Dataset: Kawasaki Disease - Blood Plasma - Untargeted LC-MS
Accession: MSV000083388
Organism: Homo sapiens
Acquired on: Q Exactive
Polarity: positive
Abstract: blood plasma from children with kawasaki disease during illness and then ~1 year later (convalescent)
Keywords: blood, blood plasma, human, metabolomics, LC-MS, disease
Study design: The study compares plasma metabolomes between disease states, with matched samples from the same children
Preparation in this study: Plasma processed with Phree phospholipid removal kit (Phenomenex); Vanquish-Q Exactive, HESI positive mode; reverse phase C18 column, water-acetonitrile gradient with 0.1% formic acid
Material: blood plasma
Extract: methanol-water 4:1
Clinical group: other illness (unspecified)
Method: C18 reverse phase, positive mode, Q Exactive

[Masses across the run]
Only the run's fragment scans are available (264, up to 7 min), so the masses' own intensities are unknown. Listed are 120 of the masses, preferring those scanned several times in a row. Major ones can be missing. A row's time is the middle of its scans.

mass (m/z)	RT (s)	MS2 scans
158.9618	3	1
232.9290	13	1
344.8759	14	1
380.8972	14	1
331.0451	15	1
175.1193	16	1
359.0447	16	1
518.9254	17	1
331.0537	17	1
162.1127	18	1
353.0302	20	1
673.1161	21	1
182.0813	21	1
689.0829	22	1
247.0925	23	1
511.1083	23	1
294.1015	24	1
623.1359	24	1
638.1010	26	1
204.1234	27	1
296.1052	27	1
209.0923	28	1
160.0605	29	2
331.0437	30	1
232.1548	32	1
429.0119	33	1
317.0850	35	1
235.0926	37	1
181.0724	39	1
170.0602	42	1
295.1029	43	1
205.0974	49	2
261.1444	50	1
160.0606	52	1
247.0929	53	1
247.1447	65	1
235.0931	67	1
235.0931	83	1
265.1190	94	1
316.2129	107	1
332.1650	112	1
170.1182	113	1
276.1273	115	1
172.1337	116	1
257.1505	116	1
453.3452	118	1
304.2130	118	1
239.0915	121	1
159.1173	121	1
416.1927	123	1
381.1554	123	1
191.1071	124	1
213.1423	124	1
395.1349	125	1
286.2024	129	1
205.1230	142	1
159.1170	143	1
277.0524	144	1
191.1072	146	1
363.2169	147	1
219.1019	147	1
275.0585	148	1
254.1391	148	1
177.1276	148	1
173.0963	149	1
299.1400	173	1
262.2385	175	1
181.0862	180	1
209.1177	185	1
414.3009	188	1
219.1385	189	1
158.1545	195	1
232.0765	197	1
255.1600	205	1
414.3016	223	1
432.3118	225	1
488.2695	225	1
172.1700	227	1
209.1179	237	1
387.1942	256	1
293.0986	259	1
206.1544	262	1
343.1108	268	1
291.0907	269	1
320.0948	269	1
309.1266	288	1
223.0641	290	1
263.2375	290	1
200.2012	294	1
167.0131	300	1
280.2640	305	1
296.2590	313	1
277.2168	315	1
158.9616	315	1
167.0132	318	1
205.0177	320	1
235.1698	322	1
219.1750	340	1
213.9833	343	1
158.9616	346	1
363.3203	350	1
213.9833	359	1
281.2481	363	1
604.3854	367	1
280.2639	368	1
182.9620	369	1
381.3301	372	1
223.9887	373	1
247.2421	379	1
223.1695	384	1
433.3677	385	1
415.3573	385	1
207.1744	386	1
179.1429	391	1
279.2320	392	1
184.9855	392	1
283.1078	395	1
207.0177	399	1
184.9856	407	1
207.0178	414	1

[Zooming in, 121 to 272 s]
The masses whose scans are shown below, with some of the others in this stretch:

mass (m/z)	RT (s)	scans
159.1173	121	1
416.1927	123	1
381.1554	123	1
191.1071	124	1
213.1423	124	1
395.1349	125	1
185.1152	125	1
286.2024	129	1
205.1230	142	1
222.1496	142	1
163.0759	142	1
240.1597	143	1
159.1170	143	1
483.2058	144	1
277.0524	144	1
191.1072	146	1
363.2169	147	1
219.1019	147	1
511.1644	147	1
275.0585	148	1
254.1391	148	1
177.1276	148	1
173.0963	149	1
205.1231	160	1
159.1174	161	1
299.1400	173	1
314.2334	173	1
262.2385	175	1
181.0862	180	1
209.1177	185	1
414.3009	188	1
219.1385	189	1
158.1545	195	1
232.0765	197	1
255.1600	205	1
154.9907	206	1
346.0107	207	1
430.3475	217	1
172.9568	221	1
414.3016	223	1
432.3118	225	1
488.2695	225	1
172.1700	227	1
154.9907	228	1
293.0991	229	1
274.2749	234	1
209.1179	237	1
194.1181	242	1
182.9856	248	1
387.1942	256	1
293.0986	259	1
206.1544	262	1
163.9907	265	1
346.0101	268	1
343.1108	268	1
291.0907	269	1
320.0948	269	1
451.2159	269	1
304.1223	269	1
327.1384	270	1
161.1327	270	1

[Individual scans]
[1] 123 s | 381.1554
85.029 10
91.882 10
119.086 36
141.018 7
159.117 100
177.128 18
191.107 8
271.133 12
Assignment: Ion formula C19H25O8+; adduct and structure open. Confidence 1.00.
Annotated peaks: 271.133 = C17H19O3+ loss of C2H6O5; 191.107 = C12H15O2+ loss of C7H10O6; 177.128 = C12H17O+; 159.117 = C12H15+; 141.018 = C6H5O4+; 119.086 = C9H11+; 85.029 = C4H5O2+

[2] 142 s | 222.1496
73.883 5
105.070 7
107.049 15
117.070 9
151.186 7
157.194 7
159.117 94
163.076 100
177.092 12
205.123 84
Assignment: Ion formula C13H20NO2+; adduct and structure open. Confidence 1.00. Likely class: Phenylpropanoic acids.
Annotated peaks: 205.123 = C13H17O2+ loss of NH3; 177.092 = C11H13O2+ loss of C2H7N; 163.076 = C10H11O2+ loss of C3H9N; 159.117 = C12H15+ loss of CH5NO2; 117.070 = C9H9+ loss of C4H11NO2; 107.049 = C7H7O+ loss of C6H13NO; 105.070 = C8H9+ loss of C5H11NO2

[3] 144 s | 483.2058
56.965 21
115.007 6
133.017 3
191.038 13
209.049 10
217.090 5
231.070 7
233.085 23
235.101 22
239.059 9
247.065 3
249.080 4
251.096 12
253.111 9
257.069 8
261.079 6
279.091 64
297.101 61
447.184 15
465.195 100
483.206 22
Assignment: Ion C24H35O8S+; neutral C24H34O8S, RDBE 8; structure open.
Annotated peaks: 483.206 = precursor; 465.195 = C24H33O7S+ loss of H2O; 447.184 = C24H31O6S+ loss of 2 H2O; 297.101 = C11H21O7S+ loss of C13H14O; 279.091 = C11H19O6S+; 261.079 = C11H17O5S+; 257.069 = C8H17O7S+; 253.111 = C10H21O5S+; 251.096 = C10H19O5S+; 249.080 = C10H17O5S+; 239.059 = C8H15O6S+; 235.101 = C10H19O4S+; 233.085 = C10H17O4S+; 231.070 = C10H15O4S+; 217.090 = C10H17O3S+; 209.049 = C7H13O5S+; 191.038 = C7H11O4S+

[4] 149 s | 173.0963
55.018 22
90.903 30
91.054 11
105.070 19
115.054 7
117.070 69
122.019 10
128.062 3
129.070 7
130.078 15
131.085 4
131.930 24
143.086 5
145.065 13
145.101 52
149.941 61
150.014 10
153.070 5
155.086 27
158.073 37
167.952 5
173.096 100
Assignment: Ion formula C12H13O+; adduct and structure open. May be an in-source fragment. Confidence 1.00.
Annotated peaks: 173.096 = precursor; 158.073 = C11H10O+•; 155.086 = C12H11+ loss of H2O; 145.101 = C11H13+ loss of CO; 145.065 = C10H9O+ loss of C2H4; 143.086 = C11H11+ loss of CH2O; 131.085 = C10H11+ loss of C2H2O; 130.078 = C10H10+•; 129.070 = C10H9+ loss of C2H4O; 117.070 = C9H9+ loss of C3H4O; 115.054 = C9H7+ loss of C3H6O; 105.070 = C8H9+ loss of C4H4O; 91.054 = C7H7+ loss of C5H6O; 55.018 = C3H3O+ loss of C9H10

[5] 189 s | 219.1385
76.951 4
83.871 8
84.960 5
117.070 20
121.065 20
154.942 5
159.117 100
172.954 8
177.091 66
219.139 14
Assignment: Ion formula C14H19O2+; adduct and structure open. Confidence 1.00.
Annotated peaks: 219.139 = precursor; 177.091 = C11H13O2+ loss of C3H6; 159.117 = C12H15+ loss of C2H4O2; 121.065 = C8H9O+ loss of C6H10O; 117.070 = C9H9+ loss of C5H10O2

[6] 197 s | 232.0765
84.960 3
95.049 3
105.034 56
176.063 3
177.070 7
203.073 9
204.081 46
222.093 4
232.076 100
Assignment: [M+H-H2O]+ of C16H11NO2, probably 2-Cyano-3,3-diphenylacrylic acid, N#CC(C(=O)O)=C(c1ccccc1)c1ccccc1. Confidence 0.80.
Annotated peaks: 232.076 = precursor; 204.081 = C15H10N+ loss of CO; 203.073 = C15H9N+•; 177.070 = C14H9+ loss of C2HNO; 105.034 = C7H5O+ loss of C9H5N
Candidates for C16H11NO2 [M+H-H2O]+, with the chance of each: 2-Cyano-3,3-diphenylacrylic acid, N#CC(C(=O)O)=C(c1ccccc1)c1ccccc1, p=80%; none of these, p=20%

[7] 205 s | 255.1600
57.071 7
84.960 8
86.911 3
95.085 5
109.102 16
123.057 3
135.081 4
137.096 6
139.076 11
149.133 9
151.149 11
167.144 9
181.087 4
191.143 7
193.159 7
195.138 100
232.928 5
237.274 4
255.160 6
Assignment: Ion C14H23O4+, likely [M+H]+ of C14H22O4; structure open. Confidence 0.89.
Annotated peaks: 255.160 = precursor; 195.138 = C12H19O2+ loss of C2H4O2; 193.159 = C13H21O+ loss of CH2O3; 191.143 = C13H19O+ loss of CH2O2 + H2O; 167.144 = C11H19O+ loss of C3H4O3; 151.149 = C11H19+ loss of C3H4O4; 149.133 = C11H17+ loss of C3H6O4; 139.076 = C8H11O2+ loss of C6H12O2; 137.096 = C9H13O+ loss of C5H10O3; 109.102 = C8H13+ loss of C6H10O4; 95.085 = C7H11+ loss of C7H12O4; 57.071 = C4H9+ loss of C10H14O4

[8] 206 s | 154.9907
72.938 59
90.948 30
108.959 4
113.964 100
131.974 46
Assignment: Likely inorganic or metal-containing ion. Confidence 0.80.

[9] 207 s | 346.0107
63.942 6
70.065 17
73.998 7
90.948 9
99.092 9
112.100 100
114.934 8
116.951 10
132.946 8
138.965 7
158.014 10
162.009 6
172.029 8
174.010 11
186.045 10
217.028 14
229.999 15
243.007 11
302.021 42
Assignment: Mass differences fit CO2 to 302.021. Small ions: 99.092 C5H11N2+, 70.065 C4H8N+. Commonly read as 70.065 (proline immonium), though other structures fit. Ranked ion formulas (unconfirmed): C9H13KN3O7S+ 0.09. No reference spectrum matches.

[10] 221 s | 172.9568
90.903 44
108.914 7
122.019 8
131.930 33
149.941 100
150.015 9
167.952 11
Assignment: Likely inorganic or metal-containing ion. Confidence 0.80.

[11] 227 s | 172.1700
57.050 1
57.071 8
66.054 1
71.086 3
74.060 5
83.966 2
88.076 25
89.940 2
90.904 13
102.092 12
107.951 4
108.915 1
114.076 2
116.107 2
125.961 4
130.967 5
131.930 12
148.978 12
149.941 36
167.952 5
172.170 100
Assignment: Ion formula C10H22NO+; adduct and structure open. This scan alone may not settle the call.

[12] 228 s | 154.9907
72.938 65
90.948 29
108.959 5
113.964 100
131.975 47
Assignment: Likely inorganic or metal-containing ion. Confidence 0.80.

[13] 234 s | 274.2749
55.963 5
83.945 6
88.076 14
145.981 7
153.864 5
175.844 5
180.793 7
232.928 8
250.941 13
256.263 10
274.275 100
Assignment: Ion formula C16H36NO2+; adduct and structure open.

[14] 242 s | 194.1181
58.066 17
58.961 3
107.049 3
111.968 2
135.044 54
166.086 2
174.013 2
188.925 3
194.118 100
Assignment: Tentatively (4-carboxyphenyl)methyl-trimethylazanium, C[N+](C)(C)Cc1ccc(C(=O)O)cc1 (C11H16NO2, [M]+). Confidence 0.57.
Annotated peaks: 194.118 = precursor; 135.044 = C8H7O2+ loss of C3H9N; 107.049 = C7H7O+ loss of C4H9NO; 58.066 = C3H8N+ loss of C8H8O2
Candidates for C11H16NO2 [M]+, with the chance of each: (4-carboxyphenyl)methyl-trimethylazanium, C[N+](C)(C)Cc1ccc(C(=O)O)cc1, p=57%; (3-carboxyphenyl)methyl-trimethylazanium, C[N+](C)(C)Cc1cccc(C(=O)O)c1, p=6%; none of these, p=37%

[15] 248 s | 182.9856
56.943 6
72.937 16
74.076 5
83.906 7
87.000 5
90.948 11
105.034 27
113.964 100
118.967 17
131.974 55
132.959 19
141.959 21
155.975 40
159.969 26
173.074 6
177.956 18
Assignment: Likely inorganic or metal-containing ion. Confidence 0.80.

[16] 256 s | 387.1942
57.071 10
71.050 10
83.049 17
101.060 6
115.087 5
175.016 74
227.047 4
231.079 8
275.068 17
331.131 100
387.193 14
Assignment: Best ion formula, uncertain: C21H27N2O5+. Confidence 0.75.
Annotated peaks: 387.193 = precursor; 331.131 = C17H19N2O5+ loss of C4H8; 275.068 = C13H11N2O5+ loss of C8H16; 115.087 = C5H11N2O+; 101.060 = C5H9O2+; 83.049 = C5H7O+; 71.050 = C4H7O+; 57.071 = C4H9+

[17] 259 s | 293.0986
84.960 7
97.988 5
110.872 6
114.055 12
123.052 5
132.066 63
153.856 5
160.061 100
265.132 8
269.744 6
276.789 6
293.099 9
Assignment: Tentatively EDTA, O=C(O)CN(CCN(CC(=O)O)CC(=O)O)CC(=O)O (C10H16N2O8, [M+H]+). Confidence 0.62. Likely class: Carboxylic acids and derivatives.
Annotated peaks: 293.099 = precursor; 160.061 = C6H10NO4+ loss of C4H7NO4; 132.066 = C5H10NO3+ loss of C5H7NO5; 114.055 = C5H8NO2+ loss of C5H9NO6; 97.988 = C3NO3+ loss of C7H17NO5
Candidates for C10H16N2O8 [M+H]+, with the chance of each: EDTA, O=C(O)CN(CCN(CC(=O)O)CC(=O)O)CC(=O)O, p=62%; none of these, p=38%

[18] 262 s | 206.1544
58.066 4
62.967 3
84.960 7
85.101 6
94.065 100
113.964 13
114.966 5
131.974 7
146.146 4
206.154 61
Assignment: Ion C13H20NO+, likely [M+H]+ of C13H19NO; structure open. Confidence 0.88.
Annotated peaks: 206.154 = precursor; 94.065 = C6H8N+ loss of C7H12O; 85.101 = C6H13+ loss of C7H7NO; 58.066 = C3H8N+ loss of C10H12O

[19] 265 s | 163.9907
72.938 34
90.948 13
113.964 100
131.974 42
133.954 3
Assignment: Likely inorganic or metal-containing ion. Confidence 0.80.

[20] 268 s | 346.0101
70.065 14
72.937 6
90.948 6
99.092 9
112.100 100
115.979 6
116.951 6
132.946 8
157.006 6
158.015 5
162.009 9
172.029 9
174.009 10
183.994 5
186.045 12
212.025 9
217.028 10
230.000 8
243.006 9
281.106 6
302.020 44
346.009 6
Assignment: Mass differences fit CO2 to 302.020. Small ions: 99.092 C5H11N2+, 70.065 C4H8N+. Formula: undetermined. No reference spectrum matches.

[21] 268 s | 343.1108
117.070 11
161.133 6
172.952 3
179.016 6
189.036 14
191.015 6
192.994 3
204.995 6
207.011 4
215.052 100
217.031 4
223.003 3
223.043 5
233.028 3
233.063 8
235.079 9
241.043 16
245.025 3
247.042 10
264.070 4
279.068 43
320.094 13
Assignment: Small ions: 161.133 C12H17+, 117.070 C9H9+. Formula: undetermined. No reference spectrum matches.

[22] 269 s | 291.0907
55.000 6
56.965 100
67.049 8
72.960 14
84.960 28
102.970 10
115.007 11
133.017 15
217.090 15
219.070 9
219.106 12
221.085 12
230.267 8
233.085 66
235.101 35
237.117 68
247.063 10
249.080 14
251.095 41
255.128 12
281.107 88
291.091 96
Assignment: Reads as calcium adduct ion (CaC14H19O4+). Confidence 0.89.

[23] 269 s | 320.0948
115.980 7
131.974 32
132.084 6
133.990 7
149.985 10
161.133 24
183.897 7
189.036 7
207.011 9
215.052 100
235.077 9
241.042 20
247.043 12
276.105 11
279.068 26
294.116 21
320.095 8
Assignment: Mass differences fit CO2 to 276.105. Small ions: 161.133 C12H17+. Formula: undetermined. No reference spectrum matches.

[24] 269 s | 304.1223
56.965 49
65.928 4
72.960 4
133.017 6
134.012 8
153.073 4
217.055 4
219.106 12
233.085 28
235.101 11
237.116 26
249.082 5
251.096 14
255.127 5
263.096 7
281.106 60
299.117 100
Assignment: Reads as calcium adduct ion (CaC15H22NO3+). Confidence 0.71.

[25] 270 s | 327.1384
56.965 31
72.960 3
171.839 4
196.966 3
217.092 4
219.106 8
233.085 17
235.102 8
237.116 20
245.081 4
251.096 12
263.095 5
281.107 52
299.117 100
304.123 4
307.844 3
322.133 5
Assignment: Reads as calcium adduct ion (CaC17H23N2O2+). Confidence 0.66.

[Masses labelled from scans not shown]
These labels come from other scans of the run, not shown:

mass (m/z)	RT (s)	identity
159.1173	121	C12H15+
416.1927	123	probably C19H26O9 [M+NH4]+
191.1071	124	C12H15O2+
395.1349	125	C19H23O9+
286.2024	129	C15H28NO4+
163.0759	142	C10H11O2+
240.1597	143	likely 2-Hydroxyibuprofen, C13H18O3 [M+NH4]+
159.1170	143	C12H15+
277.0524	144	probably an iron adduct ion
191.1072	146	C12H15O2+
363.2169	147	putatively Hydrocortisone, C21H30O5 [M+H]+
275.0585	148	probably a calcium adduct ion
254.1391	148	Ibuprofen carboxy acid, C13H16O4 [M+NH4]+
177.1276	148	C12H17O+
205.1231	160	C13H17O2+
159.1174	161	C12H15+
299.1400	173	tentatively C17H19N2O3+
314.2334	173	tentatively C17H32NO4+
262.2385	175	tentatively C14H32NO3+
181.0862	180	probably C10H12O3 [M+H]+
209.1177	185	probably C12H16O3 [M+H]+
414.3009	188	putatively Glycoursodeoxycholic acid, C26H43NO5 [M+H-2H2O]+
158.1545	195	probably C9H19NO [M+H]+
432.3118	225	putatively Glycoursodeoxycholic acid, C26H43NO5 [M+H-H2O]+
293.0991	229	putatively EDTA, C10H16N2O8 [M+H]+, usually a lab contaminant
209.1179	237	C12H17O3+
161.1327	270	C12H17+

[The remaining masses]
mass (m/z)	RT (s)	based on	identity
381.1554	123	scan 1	C19H25O8+
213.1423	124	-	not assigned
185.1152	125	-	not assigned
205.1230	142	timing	probably [M+H-H2O]+ of the molecule that gives 240.1597 (likely 2-Hydroxyibuprofen)
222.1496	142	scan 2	C13H20NO2+
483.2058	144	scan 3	C24H35O8S+
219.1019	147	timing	probably [M+H-H2O]+ of the molecule that gives 254.1391 (Ibuprofen carboxy acid)
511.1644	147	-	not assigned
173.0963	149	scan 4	C12H13O+
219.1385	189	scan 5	C14H19O2+
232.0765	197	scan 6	likely 2-Cyano-3,3-diphenylacrylic acid, C16H11NO2 [M+H-H2O]+
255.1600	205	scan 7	probably C14H22O4 [M+H]+
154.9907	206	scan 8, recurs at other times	probably an inorganic or metal-containing ion (perhaps background, or a peak's tail)
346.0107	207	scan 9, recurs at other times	not assigned (perhaps background, or a peak's tail)
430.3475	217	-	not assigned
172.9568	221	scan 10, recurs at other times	probably an inorganic or metal-containing ion (perhaps background, or a peak's tail)
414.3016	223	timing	probably [M+H-2H2O]+ of the molecule that gives 432.3118 (putatively Glycoursodeoxycholic acid)
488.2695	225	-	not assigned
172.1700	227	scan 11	probably C10H22NO+
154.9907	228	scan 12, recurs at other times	probably an inorganic or metal-containing ion (perhaps background, or a peak's tail)
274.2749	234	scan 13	probably C16H36NO2+
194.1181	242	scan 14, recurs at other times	tentatively (4-carboxyphenyl)methyl-trimethylazanium, C11H16NO2 [M]+, usually a lab contaminant (perhaps background, or a peak's tail)
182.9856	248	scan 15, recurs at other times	probably an inorganic or metal-containing ion (perhaps background, or a peak's tail)
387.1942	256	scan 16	tentatively C21H27N2O5+
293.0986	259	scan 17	tentatively EDTA, C10H16N2O8 [M+H]+, usually a lab contaminant
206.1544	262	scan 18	probably C13H19NO [M+H]+
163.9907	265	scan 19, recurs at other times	probably an inorganic or metal-containing ion (perhaps background, or a peak's tail)
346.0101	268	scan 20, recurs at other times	not assigned (perhaps background, or a peak's tail)
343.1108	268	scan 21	not assigned
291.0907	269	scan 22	probably a calcium adduct ion
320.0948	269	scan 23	not assigned
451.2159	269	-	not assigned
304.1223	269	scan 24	probably a calcium adduct ion
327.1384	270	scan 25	probably a calcium adduct ion

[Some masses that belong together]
- At 143 s, 2 masses probably come from one molecule, likely 2-Hydroxyibuprofen (C13H18O3): 240.1597 [M+NH4]+ and 205.1230 [M+H-H2O]+.
- At 148 s, 2 masses probably come from one molecule, Ibuprofen carboxy acid (C13H16O4): 254.1391 [M+NH4]+ and 219.1019 [M+H-H2O]+.
- At 225 s, 2 masses probably come from one molecule, putatively Glycoursodeoxycholic acid (C26H43NO5): 432.3118 [M+H-H2O]+ and 414.3016 [M+H-2H2O]+.